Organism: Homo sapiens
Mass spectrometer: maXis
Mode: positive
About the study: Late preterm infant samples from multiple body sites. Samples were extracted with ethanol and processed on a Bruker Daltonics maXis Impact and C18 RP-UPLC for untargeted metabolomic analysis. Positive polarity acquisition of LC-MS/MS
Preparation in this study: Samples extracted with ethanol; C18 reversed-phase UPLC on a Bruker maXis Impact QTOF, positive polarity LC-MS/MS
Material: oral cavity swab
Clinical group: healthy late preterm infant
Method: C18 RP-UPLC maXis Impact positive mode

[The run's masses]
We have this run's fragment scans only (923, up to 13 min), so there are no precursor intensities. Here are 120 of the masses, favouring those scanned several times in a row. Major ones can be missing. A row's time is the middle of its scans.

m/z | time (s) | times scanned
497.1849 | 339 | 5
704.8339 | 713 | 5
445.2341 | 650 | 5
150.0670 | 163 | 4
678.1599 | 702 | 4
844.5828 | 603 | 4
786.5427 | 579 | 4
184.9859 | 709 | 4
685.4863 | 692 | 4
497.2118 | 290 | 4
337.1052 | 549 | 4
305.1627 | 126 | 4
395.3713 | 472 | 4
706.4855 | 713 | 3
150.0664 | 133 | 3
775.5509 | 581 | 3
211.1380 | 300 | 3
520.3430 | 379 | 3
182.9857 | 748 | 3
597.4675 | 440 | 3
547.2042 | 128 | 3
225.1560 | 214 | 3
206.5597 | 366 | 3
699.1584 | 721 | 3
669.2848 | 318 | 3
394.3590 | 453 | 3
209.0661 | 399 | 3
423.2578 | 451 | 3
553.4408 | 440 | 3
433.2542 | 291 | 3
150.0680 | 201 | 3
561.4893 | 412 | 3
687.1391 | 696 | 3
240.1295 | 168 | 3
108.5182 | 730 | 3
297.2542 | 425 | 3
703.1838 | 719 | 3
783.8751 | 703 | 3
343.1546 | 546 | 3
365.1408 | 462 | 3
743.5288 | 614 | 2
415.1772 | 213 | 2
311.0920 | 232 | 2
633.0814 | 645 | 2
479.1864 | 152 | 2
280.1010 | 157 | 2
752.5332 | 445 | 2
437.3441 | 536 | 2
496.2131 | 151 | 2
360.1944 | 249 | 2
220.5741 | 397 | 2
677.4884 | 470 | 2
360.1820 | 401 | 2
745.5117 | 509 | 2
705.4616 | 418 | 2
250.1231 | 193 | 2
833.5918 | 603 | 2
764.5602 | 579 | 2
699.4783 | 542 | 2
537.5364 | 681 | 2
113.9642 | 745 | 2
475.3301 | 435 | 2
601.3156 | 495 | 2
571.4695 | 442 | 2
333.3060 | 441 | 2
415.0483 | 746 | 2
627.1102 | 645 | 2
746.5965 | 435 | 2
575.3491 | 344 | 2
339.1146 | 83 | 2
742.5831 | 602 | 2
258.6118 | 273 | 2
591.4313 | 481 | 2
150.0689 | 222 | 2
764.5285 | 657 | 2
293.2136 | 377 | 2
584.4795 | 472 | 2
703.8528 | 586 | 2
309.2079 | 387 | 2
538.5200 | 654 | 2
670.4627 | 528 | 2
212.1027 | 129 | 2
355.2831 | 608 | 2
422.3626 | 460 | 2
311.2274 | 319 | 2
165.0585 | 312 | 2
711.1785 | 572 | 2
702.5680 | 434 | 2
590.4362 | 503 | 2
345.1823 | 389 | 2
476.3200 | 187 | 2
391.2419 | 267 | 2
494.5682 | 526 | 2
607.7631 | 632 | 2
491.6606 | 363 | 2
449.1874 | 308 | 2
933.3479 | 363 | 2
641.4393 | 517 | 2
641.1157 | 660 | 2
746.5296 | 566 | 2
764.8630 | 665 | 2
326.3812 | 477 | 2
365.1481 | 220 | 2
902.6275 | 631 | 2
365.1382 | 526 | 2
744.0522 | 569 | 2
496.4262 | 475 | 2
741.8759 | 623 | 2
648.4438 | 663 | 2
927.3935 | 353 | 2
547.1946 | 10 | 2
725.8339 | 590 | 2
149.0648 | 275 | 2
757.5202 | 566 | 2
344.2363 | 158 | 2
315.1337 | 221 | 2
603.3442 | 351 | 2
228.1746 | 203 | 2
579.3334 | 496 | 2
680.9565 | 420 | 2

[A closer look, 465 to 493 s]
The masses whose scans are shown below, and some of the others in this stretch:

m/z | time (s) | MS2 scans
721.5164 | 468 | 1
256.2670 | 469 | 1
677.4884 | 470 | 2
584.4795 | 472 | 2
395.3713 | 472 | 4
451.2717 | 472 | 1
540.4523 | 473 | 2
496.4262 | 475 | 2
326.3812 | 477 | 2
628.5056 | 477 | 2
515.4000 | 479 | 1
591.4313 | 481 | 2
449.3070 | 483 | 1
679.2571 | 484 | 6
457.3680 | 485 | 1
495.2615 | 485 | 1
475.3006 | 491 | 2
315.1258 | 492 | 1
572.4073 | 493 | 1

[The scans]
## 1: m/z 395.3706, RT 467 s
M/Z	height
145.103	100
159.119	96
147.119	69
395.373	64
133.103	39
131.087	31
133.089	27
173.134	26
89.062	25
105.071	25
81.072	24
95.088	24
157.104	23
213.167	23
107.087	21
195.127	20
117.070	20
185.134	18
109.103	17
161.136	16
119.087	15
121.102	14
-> C29H47+; most likely C29H50O2 as [M+H-2H2O]+. No structure assigned. Likely class: Steroids and steroid derivatives.
Fragment ions:
- 95.088: C7H11+
- 105.071: C8H9+
- 107.087: C8H11+
- 109.103: C8H13+
- 117.070: C9H9+
- 119.087: C9H11+
- 121.102: C9H13+
- 131.087: C10H11+
- 133.103: C10H13+
- 145.103: C11H13+
- 173.134: C13H17+
- 185.134: C14H17+
- 213.167: C16H21+

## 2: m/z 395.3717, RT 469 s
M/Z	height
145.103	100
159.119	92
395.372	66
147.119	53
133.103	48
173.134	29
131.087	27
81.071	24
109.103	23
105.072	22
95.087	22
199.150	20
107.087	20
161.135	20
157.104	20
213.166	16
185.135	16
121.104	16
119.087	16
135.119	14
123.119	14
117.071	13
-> Tentative composition C29H47+. Likely class: Steroids and steroid derivatives. A better scan would help confirm this.
Fragment ions:
- 81.071: C6H9+
- 95.087: C7H11+
- 105.072: C8H9+
- 107.087: C8H11+
- 109.103: C8H13+
- 117.071: C9H9+
- 119.087: C9H11+
- 123.119: C9H15+
- 131.087: C10H11+
- 133.103: C10H13+
- 145.103: C11H13+
- 159.119: C12H15+
- 161.135: C12H17+
- 173.134: C13H17+
- 199.150: C15H19+
- 213.166: C16H21+
- 395.372: C29H47+ (precursor)

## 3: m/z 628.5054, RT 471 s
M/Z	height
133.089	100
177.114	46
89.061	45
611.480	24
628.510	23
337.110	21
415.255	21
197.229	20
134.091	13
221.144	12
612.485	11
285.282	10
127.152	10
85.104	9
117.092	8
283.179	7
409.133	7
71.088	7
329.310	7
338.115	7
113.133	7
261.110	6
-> Tentative composition C32H70NO10+. A better scan would help confirm this.
Fragment ions:
- 71.088: C5H11+
- 89.061: C4H9O2+
- 113.133: C8H17+
- 117.092: C6H13O2+
- 285.282: C18H37O2+
- 415.255: C18H39O10+
- 611.480: C32H67O10+

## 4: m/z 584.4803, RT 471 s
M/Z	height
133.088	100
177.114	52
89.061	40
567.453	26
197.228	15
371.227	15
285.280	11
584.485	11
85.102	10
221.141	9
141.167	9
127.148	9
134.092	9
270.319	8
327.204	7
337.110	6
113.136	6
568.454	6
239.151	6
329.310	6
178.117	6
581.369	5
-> Tentative composition C30H66NO9+. A better scan would help confirm this.
Fragment ions:
- 85.102: C6H13+
- 89.061: C4H9O2+
- 127.148: C9H19+
- 197.228: C14H29+
- 239.151: C10H23O6+
- 270.319: C18H40N+
- 285.280: C18H37O2+
- 327.204: C14H31O8+
- 371.227: C16H35O9+
- 567.453: C30H63O9+

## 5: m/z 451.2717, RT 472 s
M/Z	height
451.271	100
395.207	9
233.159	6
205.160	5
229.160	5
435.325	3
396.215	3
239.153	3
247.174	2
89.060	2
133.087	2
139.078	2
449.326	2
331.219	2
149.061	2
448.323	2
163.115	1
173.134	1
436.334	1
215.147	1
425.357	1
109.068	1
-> Tentative composition C23H40NaO7+. This ion alone may not settle the call.

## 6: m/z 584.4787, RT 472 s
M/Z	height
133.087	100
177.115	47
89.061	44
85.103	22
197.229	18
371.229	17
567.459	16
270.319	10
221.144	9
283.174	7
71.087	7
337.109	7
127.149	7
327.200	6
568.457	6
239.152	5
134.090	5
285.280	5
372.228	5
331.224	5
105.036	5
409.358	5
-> Tentative composition C30H66NO9+. A better scan would help confirm this.
Fragment ions:
- 71.087: C5H11+
- 85.103: C6H13+
- 89.061: C4H9O2+
- 127.149: C9H19+
- 133.087: C6H13O3+
- 270.319: C18H40N+
- 283.174: C12H27O7+
- 285.280: C18H37O2+
- 327.200: C14H31O8+
- 371.229: C16H35O9+

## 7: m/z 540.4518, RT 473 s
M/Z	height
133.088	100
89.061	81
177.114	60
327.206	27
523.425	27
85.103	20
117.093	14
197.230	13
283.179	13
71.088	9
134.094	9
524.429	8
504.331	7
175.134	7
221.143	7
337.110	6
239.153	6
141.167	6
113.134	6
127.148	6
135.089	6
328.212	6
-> [M+NH4]+ of C28H58O8; a weak lead is CCCCCCCCCCCCCCOCCOCCOCCOCCOCCOCCOCCO or something close to it. A better scan would help confirm this.
Fragment ions:
- 85.103: C6H13+
- 113.134: C8H17+
- 117.093: C6H13O2+
- 127.148: C9H19+
- 175.134: C9H19O3+
- 327.206: C14H31O8+
- 523.425: C28H59O8+

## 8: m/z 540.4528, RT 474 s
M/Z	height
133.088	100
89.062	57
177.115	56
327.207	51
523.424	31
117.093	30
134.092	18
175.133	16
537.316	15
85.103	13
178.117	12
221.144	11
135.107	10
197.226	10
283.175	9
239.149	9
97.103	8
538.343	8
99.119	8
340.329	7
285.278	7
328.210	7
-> Tentative composition C28H62NO8+. A better scan would help confirm this.
Fragment ions:
- 85.103: C6H13+
- 97.103: C7H13+
- 175.133: C9H19O3+
- 197.226: C14H29+
- 239.149: C10H23O6+
- 283.175: C12H27O7+
- 285.278: C18H37O2+
- 523.424: C28H59O8+

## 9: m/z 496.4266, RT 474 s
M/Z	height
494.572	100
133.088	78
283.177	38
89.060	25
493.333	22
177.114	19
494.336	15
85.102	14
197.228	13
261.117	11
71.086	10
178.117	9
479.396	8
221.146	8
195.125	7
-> C26H58NO7+; most likely C26H54O7 as [M+NH4]+. No structure assigned. A better scan would help confirm this.
Chance of each structure for C26H54O7 [M+NH4]+:
- 3,6,9,12,15,18-Hexaoxadotriacontan-1-ol, CCCCCCCCCCCCCCOCCOCCOCCOCCOCCOCCO 28%
- CCCCCCCCCCCCC(C)OCCOCCOCCOCCOCCOCCO (in silico) 5%
- something else 67%
Fragment ions:
- 71.086: C5H11+
- 85.102: C6H13+
- 197.228: C14H29+
- 283.177: C12H27O7+
- 479.396: C26H55O7+

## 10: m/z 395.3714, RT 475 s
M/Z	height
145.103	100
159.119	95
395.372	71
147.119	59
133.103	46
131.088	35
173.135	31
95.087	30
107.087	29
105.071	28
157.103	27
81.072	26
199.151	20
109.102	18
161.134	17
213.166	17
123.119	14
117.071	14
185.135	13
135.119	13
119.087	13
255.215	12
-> Tentative composition C29H47+. A better scan would help confirm this.
Fragment ions:
- 81.072: C6H9+
- 95.087: C7H11+
- 105.071: C8H9+
- 107.087: C8H11+
- 109.102: C8H13+
- 117.071: C9H9+
- 119.087: C9H11+
- 123.119: C9H15+
- 131.088: C10H11+
- 133.103: C10H13+
- 145.103: C11H13+
- 147.119: C11H15+
- 157.103: C12H13+
- 159.119: C12H15+
- 161.134: C12H17+
- 173.135: C13H17+
- 185.135: C14H17+
- 213.166: C16H21+
- 395.372: C29H47+ (precursor)

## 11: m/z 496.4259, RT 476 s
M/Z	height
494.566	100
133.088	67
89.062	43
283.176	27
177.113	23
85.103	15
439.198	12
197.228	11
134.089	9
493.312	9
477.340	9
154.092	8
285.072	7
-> C26H58NO7+; most likely C26H54O7 as [M+NH4]+. No structure assigned. A better scan would help confirm this.
Chance of each structure for C26H54O7 [M+NH4]+:
- 3,6,9,12,15,18-Hexaoxadotriacontan-1-ol, CCCCCCCCCCCCCCOCCOCCOCCOCCOCCOCCO 28%
- CCCCCCCCCCCCC(C)OCCOCCOCCOCCOCCOCCO (in silico) 5%
- something else 67%
Fragment ions:
- 85.103: C6H13+
- 197.228: C14H29+
- 283.176: C12H27O7+

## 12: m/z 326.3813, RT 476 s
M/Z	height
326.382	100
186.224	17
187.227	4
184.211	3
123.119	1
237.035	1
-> [M]+ of C22H48N; a weak lead is Didecyl-dimethylammonium, CCCCCCCCCC[N+](C)(C)CCCCCCCCCC or something close to it. Likely class: Organonitrogen compounds. A better scan would help confirm this.
Fragment ions:
- 186.224: C12H28N+
- 326.382: C22H48N+ (precursor)

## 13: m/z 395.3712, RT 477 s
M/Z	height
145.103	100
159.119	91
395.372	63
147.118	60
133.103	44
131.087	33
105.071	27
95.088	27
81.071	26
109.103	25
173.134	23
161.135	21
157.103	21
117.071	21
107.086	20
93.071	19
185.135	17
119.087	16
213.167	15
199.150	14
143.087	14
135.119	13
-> C29H47+; most likely C29H50O2 as [M+H-2H2O]+. No structure assigned.
Fragment ions:
- 81.071: C6H9+
- 93.071: C7H9+
- 95.088: C7H11+
- 105.071: C8H9+
- 107.086: C8H11+
- 109.103: C8H13+
- 117.071: C9H9+
- 119.087: C9H11+
- 131.087: C10H11+
- 133.103: C10H13+
- 135.119: C10H15+
- 143.087: C11H11+
- 145.103: C11H13+
- 147.118: C11H15+
- 157.103: C12H13+
- 159.119: C12H15+
- 173.134: C13H17+
- 199.150: C15H19+
- 395.372: C29H47+ (precursor)

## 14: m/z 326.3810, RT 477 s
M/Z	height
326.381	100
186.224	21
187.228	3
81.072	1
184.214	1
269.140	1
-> [M]+ of C22H48N; a weak lead is Didecyl-dimethylammonium, CCCCCCCCCC[N+](C)(C)CCCCCCCCCC or something close to it. Likely class: Organonitrogen compounds. A better scan would help confirm this.
Fragment ions:
- 186.224: C12H28N+
- 326.381: C22H48N+ (precursor)

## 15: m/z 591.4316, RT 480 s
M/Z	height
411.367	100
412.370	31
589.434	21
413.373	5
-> Tentative composition C35H59O7+. A better scan would help confirm this.
Chance of each structure for C35H58O7 [M+H]+:
- CCC(CCC(C)C1CCC2C3C(=O)C=C4CC(OC5OC(CO)C(O)C(O)C5O)CCC4(C)C3CCC12C)C(C)C 18%
- something else 82%
Fragment ions:
- 411.367: C29H47O+

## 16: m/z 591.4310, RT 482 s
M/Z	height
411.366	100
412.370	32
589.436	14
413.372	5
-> C35H59O7+; most likely C35H58O7 as [M+H]+. No structure assigned. A better scan would help confirm this.
Chance of each structure for C35H58O7 [M+H]+:
- CCC(CCC(C)C1CCC2C3C(=O)C=C4CC(OC5OC(CO)C(O)C(O)C5O)CCC4(C)C3CCC12C)C(C)C 38%
- something else 62%
Fragment ions:
- 411.366: C29H47O+

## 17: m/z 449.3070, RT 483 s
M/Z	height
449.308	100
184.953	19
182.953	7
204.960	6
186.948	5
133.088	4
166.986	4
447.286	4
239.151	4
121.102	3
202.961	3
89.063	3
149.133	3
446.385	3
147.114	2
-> Tentative composition C28H42NaO3+. This ion alone may not settle the call.

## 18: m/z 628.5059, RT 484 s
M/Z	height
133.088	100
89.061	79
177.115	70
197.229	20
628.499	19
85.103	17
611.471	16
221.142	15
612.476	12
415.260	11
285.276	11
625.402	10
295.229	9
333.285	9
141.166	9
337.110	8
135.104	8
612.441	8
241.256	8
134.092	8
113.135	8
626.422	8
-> Ion formula C32H70NO10+; adduct and structure open. Likely class: Organooxygen compounds.
Fragment ions:
- 85.103: C6H13+
- 89.061: C4H9O2+
- 241.256: C16H33O+
- 285.276: C18H37O2+
- 295.229: C18H31O3+
- 611.471: C32H67O10+
- 612.476: C31H66NO10+
- 628.499: C32H70NO10+ (precursor)

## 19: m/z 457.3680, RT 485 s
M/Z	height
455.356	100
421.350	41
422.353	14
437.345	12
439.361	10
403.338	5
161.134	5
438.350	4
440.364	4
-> Mass differences fit 2 H2O to 421.350. Candidate ion formulas, none certain: C30H49O3+ 0.87. Assuming C30H49O3+: assigned ions: 439.361 C30H47O2+, 421.350 C30H45O+, 403.338 C30H43+, 161.134 C12H17+.

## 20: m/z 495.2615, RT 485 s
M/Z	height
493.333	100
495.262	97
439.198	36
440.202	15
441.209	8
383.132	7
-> Tentative composition C30H40O4P+. A better scan would help confirm this.

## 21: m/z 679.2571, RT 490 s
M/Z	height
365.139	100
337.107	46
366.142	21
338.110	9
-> Candidate ion formulas, none certain: C33H43O15+ 0.35.

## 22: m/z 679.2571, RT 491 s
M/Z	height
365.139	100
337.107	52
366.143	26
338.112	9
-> Candidate ion formulas, none certain: C31H44NaO15+ 0.10.

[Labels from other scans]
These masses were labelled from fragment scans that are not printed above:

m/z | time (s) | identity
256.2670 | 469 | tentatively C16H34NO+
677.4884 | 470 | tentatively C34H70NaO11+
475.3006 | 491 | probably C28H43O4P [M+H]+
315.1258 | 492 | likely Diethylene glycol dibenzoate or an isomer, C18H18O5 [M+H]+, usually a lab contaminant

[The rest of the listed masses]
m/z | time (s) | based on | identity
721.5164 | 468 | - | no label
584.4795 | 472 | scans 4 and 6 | tentatively C30H66NO9+
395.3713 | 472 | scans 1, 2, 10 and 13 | probably C29H50O2 [M+H-2H2O]+
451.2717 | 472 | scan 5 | tentatively C23H40NaO7+
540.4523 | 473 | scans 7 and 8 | tentatively CCCCCCCCCCCCCCOCCOCCOCCOCCOCCOCCOCCO or an isomer, C28H58O8 [M+NH4]+, usually a lab contaminant
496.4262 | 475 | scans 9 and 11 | probably C26H54O7 [M+NH4]+
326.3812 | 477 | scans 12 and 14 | tentatively Didecyl-dimethylammonium or an isomer, C22H48N [M]+, usually a lab contaminant
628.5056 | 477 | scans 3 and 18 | tentatively C32H70NO10+
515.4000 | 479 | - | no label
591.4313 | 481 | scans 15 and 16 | probably C35H58O7 [M+H]+
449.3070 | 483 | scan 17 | tentatively C28H42NaO3+
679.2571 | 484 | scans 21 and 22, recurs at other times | no label (perhaps background, or a peak's tail)
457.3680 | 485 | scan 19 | no label
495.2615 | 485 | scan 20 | tentatively C30H40O4P+
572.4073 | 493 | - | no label